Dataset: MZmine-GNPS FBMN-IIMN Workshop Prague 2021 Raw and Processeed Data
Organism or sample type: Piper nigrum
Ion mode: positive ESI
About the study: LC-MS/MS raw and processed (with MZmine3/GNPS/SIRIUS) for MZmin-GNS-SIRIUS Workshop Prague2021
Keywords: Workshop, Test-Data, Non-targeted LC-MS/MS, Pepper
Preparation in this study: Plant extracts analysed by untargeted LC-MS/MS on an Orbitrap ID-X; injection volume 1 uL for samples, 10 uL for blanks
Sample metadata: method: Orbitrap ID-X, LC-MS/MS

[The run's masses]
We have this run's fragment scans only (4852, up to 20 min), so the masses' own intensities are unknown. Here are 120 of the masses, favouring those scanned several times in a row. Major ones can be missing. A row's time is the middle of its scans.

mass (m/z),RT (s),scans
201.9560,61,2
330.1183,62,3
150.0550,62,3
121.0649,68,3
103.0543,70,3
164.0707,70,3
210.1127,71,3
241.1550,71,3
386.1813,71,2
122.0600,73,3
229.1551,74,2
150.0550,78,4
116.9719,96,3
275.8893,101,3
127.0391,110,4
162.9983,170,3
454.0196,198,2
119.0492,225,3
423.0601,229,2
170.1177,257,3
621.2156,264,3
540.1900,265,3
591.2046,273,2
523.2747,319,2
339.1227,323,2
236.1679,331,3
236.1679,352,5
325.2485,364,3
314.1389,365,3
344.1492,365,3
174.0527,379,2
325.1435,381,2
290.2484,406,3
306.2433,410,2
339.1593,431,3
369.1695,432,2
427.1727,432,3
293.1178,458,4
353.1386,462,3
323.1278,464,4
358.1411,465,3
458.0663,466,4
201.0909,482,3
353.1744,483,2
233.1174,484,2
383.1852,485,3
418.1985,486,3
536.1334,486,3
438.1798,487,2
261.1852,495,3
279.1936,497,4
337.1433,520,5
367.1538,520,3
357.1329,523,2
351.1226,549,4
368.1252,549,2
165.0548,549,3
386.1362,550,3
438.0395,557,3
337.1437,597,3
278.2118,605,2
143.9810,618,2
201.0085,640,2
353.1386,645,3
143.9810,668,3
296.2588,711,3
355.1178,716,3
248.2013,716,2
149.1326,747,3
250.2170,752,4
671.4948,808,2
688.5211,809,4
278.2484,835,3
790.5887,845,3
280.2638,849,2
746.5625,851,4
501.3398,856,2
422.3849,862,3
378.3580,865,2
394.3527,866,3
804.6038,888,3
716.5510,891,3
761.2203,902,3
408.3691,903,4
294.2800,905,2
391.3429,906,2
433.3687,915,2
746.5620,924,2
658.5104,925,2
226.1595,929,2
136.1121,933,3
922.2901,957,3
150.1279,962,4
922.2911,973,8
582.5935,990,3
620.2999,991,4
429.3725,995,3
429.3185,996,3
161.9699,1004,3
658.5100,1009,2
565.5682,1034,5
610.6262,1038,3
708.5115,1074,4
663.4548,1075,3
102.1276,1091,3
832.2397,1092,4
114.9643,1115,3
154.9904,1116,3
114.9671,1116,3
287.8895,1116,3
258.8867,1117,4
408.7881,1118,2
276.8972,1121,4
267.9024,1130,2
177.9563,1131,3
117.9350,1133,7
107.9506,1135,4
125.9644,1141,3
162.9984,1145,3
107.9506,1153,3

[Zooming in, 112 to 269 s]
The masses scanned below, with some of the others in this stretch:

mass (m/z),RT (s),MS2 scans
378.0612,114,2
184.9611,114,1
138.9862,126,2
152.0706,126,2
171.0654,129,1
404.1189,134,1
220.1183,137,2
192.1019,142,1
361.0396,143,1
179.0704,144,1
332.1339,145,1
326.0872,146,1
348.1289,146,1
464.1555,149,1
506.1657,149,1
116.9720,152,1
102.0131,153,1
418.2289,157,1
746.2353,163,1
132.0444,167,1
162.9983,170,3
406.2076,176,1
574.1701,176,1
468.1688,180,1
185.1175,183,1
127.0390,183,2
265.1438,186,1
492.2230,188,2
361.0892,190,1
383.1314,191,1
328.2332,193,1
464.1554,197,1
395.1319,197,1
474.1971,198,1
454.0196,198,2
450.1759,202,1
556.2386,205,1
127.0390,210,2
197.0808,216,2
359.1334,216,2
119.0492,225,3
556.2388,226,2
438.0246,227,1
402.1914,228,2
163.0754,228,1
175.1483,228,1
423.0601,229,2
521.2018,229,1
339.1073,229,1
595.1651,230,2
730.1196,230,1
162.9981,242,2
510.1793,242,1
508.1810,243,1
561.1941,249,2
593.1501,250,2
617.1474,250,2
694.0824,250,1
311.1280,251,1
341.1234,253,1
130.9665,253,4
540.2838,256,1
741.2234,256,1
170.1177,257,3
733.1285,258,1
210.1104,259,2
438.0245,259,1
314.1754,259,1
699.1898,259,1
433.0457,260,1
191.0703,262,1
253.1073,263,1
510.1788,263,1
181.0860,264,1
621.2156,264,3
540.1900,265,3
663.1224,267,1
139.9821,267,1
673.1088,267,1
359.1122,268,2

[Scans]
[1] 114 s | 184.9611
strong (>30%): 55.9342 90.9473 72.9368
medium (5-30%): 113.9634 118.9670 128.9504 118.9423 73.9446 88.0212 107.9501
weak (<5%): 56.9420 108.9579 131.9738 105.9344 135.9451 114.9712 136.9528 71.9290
Likely inorganic or metal-containing ion. Confidence 0.80.

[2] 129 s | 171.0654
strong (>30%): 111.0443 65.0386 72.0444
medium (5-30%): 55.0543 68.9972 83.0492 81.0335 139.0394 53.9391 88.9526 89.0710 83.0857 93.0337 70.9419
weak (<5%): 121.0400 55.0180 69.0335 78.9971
Likely formula C8H10O4 ([M+H]+, ion C8H11O4+). Confidence 0.99.
Peak assignments: m/z 55.0543 C4H7+; m/z 65.0386 C5H5+; m/z 68.9972 C3HO2+; m/z 81.0335 C5H5O+ loss of C3H6O3; m/z 83.0492 C5H7O+ loss of C3H4O3; m/z 83.0857 C6H11+ loss of C2O4; m/z 93.0337 C6H5O+ loss of C2H6O3; m/z 111.0443 C6H7O2+ loss of C2H4O2; m/z 139.0394 C7H7O3+ loss of CH4O

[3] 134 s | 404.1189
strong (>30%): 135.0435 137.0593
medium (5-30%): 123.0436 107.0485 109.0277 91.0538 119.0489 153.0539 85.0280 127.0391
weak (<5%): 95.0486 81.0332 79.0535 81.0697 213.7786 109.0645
Formula C16H18O11 ([M+NH4]+), rings plus double bonds: 8. No structure assigned.
Peak assignments: m/z 81.0332 C5H5O+; m/z 85.0280 C4H5O2+; m/z 91.0538 C7H7+; m/z 95.0486 C6H7O+; m/z 107.0485 C7H7O+; m/z 109.0277 C6H5O2+; m/z 119.0489 C8H7O+; m/z 123.0436 C7H7O2+; m/z 127.0391 C6H7O3+; m/z 135.0435 C8H7O2+; m/z 137.0593 C8H9O2+; m/z 153.0539 C8H9O3+

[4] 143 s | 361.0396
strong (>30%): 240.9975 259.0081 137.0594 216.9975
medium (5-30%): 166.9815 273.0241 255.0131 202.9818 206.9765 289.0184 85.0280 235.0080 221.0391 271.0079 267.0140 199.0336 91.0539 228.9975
Formula only (level 4): ion C13H13O12+; adduct uncertain.
Peak assignments: m/z 85.0280 C4H5O2+; m/z 91.0539 C7H7+; m/z 137.0594 C8H9O2+; m/z 206.9765 C5H3O9+; m/z 216.9975 C7H5O8+; m/z 228.9975 C8H5O8+; m/z 235.0080 C7H7O9+; m/z 240.9975 C9H5O8+; m/z 255.0131 C10H7O8+; m/z 259.0081 C9H7O9+; m/z 271.0079 C10H7O9+ loss of C3H6O3; m/z 273.0241 C10H9O9+ loss of C3H4O3; m/z 289.0184 C10H9O10+ loss of C3H4O2

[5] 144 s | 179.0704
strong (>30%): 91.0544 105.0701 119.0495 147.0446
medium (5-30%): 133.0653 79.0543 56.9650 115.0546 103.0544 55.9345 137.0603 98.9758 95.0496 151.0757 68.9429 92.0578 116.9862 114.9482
Likely formula C10H10O3 ([M+H]+, ion C10H11O3+). Confidence 0.78.
Peak assignments: m/z 79.0543 C6H7+; m/z 91.0544 C7H7+ loss of C3H4O3; m/z 95.0496 C6H7O+ loss of C4H4O2; m/z 103.0544 C8H7+ loss of C2H4O3; m/z 105.0701 C8H9+ loss of C2H2O3; m/z 115.0546 C9H7+ loss of CH2O2 + H2O; m/z 119.0495 C8H7O+ loss of C2H4O2; m/z 133.0653 C9H9O+ loss of CH2O2; m/z 137.0603 C8H9O2+ loss of C2H2O; m/z 147.0446 C9H7O2+ loss of CH4O; m/z 151.0757 C9H11O2+ loss of CO

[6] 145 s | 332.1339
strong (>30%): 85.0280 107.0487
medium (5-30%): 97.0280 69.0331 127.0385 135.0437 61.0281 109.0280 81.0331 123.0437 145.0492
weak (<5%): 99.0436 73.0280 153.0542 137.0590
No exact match. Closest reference: 2-[4-(2-hydroxyethyl)phenoxy]-6-(hydroxymethyl)oxane-3,4,5-triol, OCCc1ccc(OC2OC(CO)C(O)C(O)C2O)cc1 ([M+NH4]+ 318.1547), shifted by +13.9793 (+O -H2). So [M+NH4]+ of C14H18O8. Suggests CH2 oxidized to a carbonyl. The scaffold is a hypothesis.
Peak assignments: m/z 61.0281 C2H5O2+; m/z 69.0331 C4H5O+; m/z 73.0280 C3H5O2+; m/z 81.0331 C5H5O+; m/z 85.0280 C4H5O2+; m/z 97.0280 C5H5O2+; m/z 99.0436 C5H7O2+; m/z 107.0487 C7H7O+; m/z 109.0280 C6H5O2+; m/z 127.0385 C6H7O3+; m/z 135.0437 C8H7O2+

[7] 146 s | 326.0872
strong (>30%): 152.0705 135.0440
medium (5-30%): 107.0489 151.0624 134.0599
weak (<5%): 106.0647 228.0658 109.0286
Ion formula probably C14H16NO8+. Confidence 0.79.
Peak assignments: m/z 107.0489 C7H7O+; m/z 134.0599 C8H8NO+; m/z 135.0440 C8H7O2+; m/z 151.0624 C8H9NO2+•; m/z 152.0705 C8H10NO2+

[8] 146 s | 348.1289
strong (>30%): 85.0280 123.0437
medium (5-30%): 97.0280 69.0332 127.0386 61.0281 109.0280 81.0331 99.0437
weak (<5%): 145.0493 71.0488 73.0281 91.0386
The ion is C14H22NO9+. Confidence 1.00.
Peak assignments: m/z 61.0281 C2H5O2+; m/z 69.0332 C4H5O+; m/z 81.0331 C5H5O+; m/z 85.0280 C4H5O2+; m/z 97.0280 C5H5O2+; m/z 99.0437 C5H7O2+; m/z 109.0280 C6H5O2+; m/z 123.0437 C7H7O2+; m/z 127.0386 C6H7O3+; m/z 145.0493 C6H9O4+

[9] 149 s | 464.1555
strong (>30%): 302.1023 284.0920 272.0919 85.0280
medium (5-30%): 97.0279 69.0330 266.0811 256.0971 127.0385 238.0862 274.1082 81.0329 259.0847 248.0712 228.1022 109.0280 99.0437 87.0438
Likely formula C22H25NO10 ([M+H]+, ion C22H26NO10+). Confidence 0.86.
Peak assignments: m/z 69.0330 C4H5O+; m/z 81.0329 C5H5O+; m/z 85.0280 C4H5O2+; m/z 87.0438 C4H7O2+; m/z 97.0279 C5H5O2+; m/z 99.0437 C5H7O2+; m/z 109.0280 C6H5O2+; m/z 127.0385 C6H7O3+; m/z 228.1022 C14H14NO2+; m/z 238.0862 C15H12NO2+; m/z 256.0971 C15H14NO3+; m/z 266.0811 C16H12NO3+; m/z 272.0919 C15H14NO4+; m/z 284.0920 C16H14NO4+; m/z 302.1023 C16H16NO5+

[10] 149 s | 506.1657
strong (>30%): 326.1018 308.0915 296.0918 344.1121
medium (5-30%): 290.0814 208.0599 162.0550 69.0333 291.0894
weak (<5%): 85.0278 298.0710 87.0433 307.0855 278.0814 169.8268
Likely formula C24H27NO11 ([M+H]+, ion C24H28NO11+). Confidence 0.92.
Peak assignments: m/z 69.0333 C4H5O+; m/z 85.0278 C4H5O2+; m/z 162.0550 C9H8NO2+; m/z 208.0599 C10H10NO4+; m/z 296.0918 C17H14NO4+; m/z 298.0710 C16H12NO5+; m/z 308.0915 C18H14NO4+; m/z 326.1018 C18H16NO5+; m/z 344.1121 C18H18NO6+

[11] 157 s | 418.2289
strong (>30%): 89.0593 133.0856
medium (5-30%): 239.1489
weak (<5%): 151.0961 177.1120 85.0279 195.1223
Likely formula C16H32O11 ([M+NH4]+, ion C16H36NO11+). Confidence 0.97. Likely class: Organooxygen compounds.
Ranked candidates for C16H32O11 [M+NH4]+: OCCOCCOCCOCCOCCOC1OC(CO)C(O)C(O)C1O (in silico), p=20%; something else, p=80%
Peak assignments: m/z 85.0279 C4H5O2+; m/z 89.0593 C4H9O2+; m/z 133.0856 C6H13O3+; m/z 151.0961 C6H15O4+; m/z 177.1120 C8H17O4+; m/z 195.1223 C8H19O5+; m/z 239.1489 C10H23O6+

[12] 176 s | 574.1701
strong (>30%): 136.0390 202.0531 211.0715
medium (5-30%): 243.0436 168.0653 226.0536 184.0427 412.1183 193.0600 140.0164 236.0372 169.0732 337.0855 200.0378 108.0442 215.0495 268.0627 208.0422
Small ions: 168.0653 C8H10NO3+, 108.0442 C6H6NO+. No formula scored well. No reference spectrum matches.

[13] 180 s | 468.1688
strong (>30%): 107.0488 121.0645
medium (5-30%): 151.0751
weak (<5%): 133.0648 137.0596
Small ions: 121.0645 C8H9O+, 107.0488 C7H7O+. Formula candidates: C29H23N3NaO2+ 0.15. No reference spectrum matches.

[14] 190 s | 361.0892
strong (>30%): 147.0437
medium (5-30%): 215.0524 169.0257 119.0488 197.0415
Likely O=C(C=Cc1ccc(O)cc1)OC1CC(O)(C(=O)O)CC(O)C1O or a close isomer (C16H18O8, [M+Na]+). Confidence 0.86. Likely class: Organooxygen compounds.
Ranked candidates for C16H18O8 [M+Na]+: O=C(C=Cc1ccc(O)cc1)OC1CC(O)(C(=O)O)CC(O)C1O, p=10%; 4-P-Coumaroylquinic acid, O=C(C=Cc1ccc(O)cc1)OC1C(O)CC(O)(C(=O)O)CC1O, p=10%; O=C(C=Cc1ccc(O)cc1)OC(=O)C1(O)CC(O)C(O)C(O)C1, p=4%; something else, p=76%
Peak assignments: m/z 119.0488 C8H7O+; m/z 147.0437 C9H7O2+; m/z 169.0257 C9H6NaO2+; m/z 197.0415 C7H10NaO5+; m/z 215.0524 C7H12NaO6+

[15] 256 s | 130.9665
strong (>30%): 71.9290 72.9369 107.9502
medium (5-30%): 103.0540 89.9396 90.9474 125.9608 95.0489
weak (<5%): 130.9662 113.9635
Likely inorganic or metal-containing ion. Confidence 0.80.

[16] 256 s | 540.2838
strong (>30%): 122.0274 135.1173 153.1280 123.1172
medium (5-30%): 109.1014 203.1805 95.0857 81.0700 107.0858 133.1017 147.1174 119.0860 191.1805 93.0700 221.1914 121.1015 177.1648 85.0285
Small ions: 121.1015 C9H13+, 109.1014 C8H13+, 107.0858 C8H11+, 95.0857 C7H11+, 93.0700 C7H9+, 85.0285 C4H5O2+, 81.0700 C6H9+. No formula scored well. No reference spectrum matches.

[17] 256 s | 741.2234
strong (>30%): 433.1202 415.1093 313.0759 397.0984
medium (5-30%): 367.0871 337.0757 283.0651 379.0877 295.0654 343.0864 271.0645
The ion is C33H41O19+.

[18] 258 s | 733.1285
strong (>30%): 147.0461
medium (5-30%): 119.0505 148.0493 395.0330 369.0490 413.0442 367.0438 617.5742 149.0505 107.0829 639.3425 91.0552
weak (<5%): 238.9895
Ion formula probably C29H33O20S+. Confidence 0.55.
Peak assignments: m/z 147.0461 C6H11O2S+; m/z 367.0438 C19H11O8+

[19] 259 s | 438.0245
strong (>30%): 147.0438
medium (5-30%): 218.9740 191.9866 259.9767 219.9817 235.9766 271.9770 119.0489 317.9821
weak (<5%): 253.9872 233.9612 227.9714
Likely inorganic or metal-containing ion. Confidence 0.80.

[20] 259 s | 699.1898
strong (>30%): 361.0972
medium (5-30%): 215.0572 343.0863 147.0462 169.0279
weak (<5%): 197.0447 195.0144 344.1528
Likely O=C(C=Cc1ccc(O)cc1)OC1CC(O)(C(=O)O)CC(O)C1O or a close isomer (C16H18O8, [2M+Na]+). This ion alone may not settle the call. Confidence 0.81.
Peak assignments: m/z 197.0447 C9H9O5+; m/z 343.0863 C11H19O12+

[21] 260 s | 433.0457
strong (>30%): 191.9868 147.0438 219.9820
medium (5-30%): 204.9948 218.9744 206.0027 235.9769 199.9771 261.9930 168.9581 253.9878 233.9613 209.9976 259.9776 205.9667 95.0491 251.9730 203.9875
Likely metal adduct ion. Confidence 0.61.

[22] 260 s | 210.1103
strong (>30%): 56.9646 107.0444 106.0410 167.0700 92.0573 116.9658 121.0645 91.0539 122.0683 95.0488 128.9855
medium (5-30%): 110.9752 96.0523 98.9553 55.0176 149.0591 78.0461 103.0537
Ion formula probably C9H17NNaO3+. This ion alone may not settle the call. Some main peaks are unassigned, so the spectrum may be mixed.

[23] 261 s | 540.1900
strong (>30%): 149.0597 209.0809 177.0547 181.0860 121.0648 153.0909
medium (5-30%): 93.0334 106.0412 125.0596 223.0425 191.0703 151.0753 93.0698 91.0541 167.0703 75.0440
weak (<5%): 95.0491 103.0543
Small ions: 167.0703 C9H11O3+, 153.0909 C9H13O2+, 151.0753 C9H11O2+, 125.0596 C7H9O2+, 121.0648 C8H9O+, 93.0698 C7H9+, 93.0334 C6H5O+, 91.0541 C7H7+, 75.0440 C3H7O2+. Formula candidates: C25H34NO10S+ 0.28; C19H35NNaO15+ 0.18. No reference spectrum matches.

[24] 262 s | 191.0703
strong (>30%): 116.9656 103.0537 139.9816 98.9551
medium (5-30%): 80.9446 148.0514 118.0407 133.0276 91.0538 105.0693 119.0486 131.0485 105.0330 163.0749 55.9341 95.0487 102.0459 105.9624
Ion formula probably C11H11O3+. Some main peaks are unassigned, so the spectrum may be mixed.

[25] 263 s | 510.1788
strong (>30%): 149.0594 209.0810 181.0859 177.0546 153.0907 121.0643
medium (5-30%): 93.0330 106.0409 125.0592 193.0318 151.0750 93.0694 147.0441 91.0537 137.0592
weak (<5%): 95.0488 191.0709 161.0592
Ion formula probably C24H32NO9S+. A better scan would help confirm this. Confidence 0.74.
Peak assignments: m/z 91.0537 C7H7+; m/z 93.0330 C6H5O+; m/z 93.0694 C7H9+; m/z 95.0488 C6H7O+; m/z 106.0409 C7H6O+•; m/z 121.0643 C8H9O+; m/z 125.0592 C7H9O2+; m/z 137.0592 C8H9O2+; m/z 147.0441 C9H7O2+; m/z 149.0594 C9H9O2+; m/z 151.0750 C9H11O2+; m/z 153.0907 C9H13O2+; m/z 177.0546 C10H9O3+; m/z 181.0859 C10H13O3+; m/z 193.0318 C10H9O2S+; m/z 209.0810 C11H13O4+

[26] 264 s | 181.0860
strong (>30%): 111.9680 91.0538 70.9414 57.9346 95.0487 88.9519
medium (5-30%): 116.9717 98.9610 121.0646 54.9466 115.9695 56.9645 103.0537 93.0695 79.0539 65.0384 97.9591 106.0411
Ion formula probably C10H13O3+. This ion alone may not settle the call. Some main peaks are unassigned, so the spectrum may be mixed.

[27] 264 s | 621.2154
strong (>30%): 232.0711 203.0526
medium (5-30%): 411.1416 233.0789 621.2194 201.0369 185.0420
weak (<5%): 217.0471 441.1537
Likely formula C28H38O14 ([M+Na]+, ion C28H38NaO14+).

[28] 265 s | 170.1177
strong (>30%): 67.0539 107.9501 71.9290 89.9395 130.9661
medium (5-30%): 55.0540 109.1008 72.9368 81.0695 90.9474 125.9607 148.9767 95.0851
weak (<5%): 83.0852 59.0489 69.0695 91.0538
The ion is C9H16NO2+. Some main peaks are unassigned, so the spectrum may be mixed.

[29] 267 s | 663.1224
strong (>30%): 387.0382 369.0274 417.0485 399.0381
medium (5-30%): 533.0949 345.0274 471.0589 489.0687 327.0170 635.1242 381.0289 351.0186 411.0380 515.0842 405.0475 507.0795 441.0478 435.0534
Precursor loses CO to 635.1242. Formula candidates: C20H32NaO23+ 0.16; C26H31O18S+ 0.12. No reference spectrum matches.

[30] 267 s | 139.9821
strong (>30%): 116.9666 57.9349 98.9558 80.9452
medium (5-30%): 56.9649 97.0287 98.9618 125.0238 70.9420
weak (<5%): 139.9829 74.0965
Likely inorganic or metal-containing ion. Confidence 0.80.

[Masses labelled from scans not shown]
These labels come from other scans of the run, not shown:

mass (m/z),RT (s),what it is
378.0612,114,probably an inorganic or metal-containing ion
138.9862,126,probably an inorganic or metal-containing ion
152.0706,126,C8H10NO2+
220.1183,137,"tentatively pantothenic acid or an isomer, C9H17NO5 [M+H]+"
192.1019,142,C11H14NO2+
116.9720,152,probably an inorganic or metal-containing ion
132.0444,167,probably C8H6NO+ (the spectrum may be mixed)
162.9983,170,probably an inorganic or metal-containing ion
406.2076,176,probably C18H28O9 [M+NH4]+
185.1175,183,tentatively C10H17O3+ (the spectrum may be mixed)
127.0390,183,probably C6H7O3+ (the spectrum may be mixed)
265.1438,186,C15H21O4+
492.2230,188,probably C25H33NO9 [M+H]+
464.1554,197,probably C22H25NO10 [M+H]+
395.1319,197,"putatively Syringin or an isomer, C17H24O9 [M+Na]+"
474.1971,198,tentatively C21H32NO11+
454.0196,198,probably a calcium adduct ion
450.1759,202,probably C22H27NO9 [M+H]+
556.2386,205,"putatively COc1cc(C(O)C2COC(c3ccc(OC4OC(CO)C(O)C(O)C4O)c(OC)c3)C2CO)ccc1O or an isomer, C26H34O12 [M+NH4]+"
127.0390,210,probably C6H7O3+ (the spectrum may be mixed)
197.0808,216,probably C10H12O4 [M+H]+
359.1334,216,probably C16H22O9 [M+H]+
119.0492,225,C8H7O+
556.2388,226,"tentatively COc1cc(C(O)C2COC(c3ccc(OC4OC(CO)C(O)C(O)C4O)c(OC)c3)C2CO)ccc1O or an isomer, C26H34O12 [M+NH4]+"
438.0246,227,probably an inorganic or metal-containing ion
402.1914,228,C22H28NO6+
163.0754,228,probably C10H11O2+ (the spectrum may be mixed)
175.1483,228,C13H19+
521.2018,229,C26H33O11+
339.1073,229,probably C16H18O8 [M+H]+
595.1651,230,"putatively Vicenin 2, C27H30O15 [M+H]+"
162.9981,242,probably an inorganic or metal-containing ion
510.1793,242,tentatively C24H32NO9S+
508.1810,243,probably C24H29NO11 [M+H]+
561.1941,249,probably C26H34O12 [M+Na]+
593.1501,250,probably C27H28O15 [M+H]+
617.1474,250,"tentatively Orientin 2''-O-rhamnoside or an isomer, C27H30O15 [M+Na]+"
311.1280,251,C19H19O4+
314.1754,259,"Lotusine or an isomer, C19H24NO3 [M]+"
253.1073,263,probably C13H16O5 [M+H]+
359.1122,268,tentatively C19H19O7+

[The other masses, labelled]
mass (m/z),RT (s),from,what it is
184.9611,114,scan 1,probably an inorganic or metal-containing ion
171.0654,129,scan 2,probably C8H10O4 [M+H]+
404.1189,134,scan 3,probably C16H18O11 [M+NH4]+
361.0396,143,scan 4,C13H13O12+
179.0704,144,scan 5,probably C10H10O3 [M+H]+
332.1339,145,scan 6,probably C14H18O8 [M+NH4]+
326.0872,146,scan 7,tentatively C14H16NO8+
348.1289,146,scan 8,C14H22NO9+
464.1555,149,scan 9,probably C22H25NO10 [M+H]+
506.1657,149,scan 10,probably C24H27NO11 [M+H]+
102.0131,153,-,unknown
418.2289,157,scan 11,probably C16H32O11 [M+NH4]+
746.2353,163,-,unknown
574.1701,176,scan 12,unknown
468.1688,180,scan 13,unknown
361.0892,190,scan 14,"likely O=C(C=Cc1ccc(O)cc1)OC1CC(O)(C(=O)O)CC(O)C1O or an isomer, C16H18O8 [M+Na]+"
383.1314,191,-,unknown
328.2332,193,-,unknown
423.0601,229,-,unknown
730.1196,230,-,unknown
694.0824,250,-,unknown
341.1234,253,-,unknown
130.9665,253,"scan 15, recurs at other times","probably an inorganic or metal-containing ion (perhaps background, or a peak's tail)"
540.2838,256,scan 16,unknown
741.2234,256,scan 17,probably C33H41O19+
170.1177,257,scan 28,probably C9H16NO2+ (the spectrum may be mixed)
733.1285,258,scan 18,tentatively C29H33O20S+
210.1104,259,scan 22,tentatively C9H17NNaO3+ (the spectrum may be mixed)
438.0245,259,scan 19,probably an inorganic or metal-containing ion
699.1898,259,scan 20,"likely O=C(C=Cc1ccc(O)cc1)OC1CC(O)(C(=O)O)CC(O)C1O or an isomer, C16H18O8 [2M+Na]+"
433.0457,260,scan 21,probably a metal adduct ion
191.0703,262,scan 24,tentatively C11H11O3+ (the spectrum may be mixed)
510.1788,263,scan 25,tentatively C24H32NO9S+
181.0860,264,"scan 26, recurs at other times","tentatively C10H13O3+ (the spectrum may be mixed) (perhaps background, or a peak's tail)"
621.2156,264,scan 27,probably C28H38O14 [M+Na]+
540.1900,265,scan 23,unknown
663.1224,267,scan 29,unknown
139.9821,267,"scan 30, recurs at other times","probably an inorganic or metal-containing ion (perhaps background, or a peak's tail)"
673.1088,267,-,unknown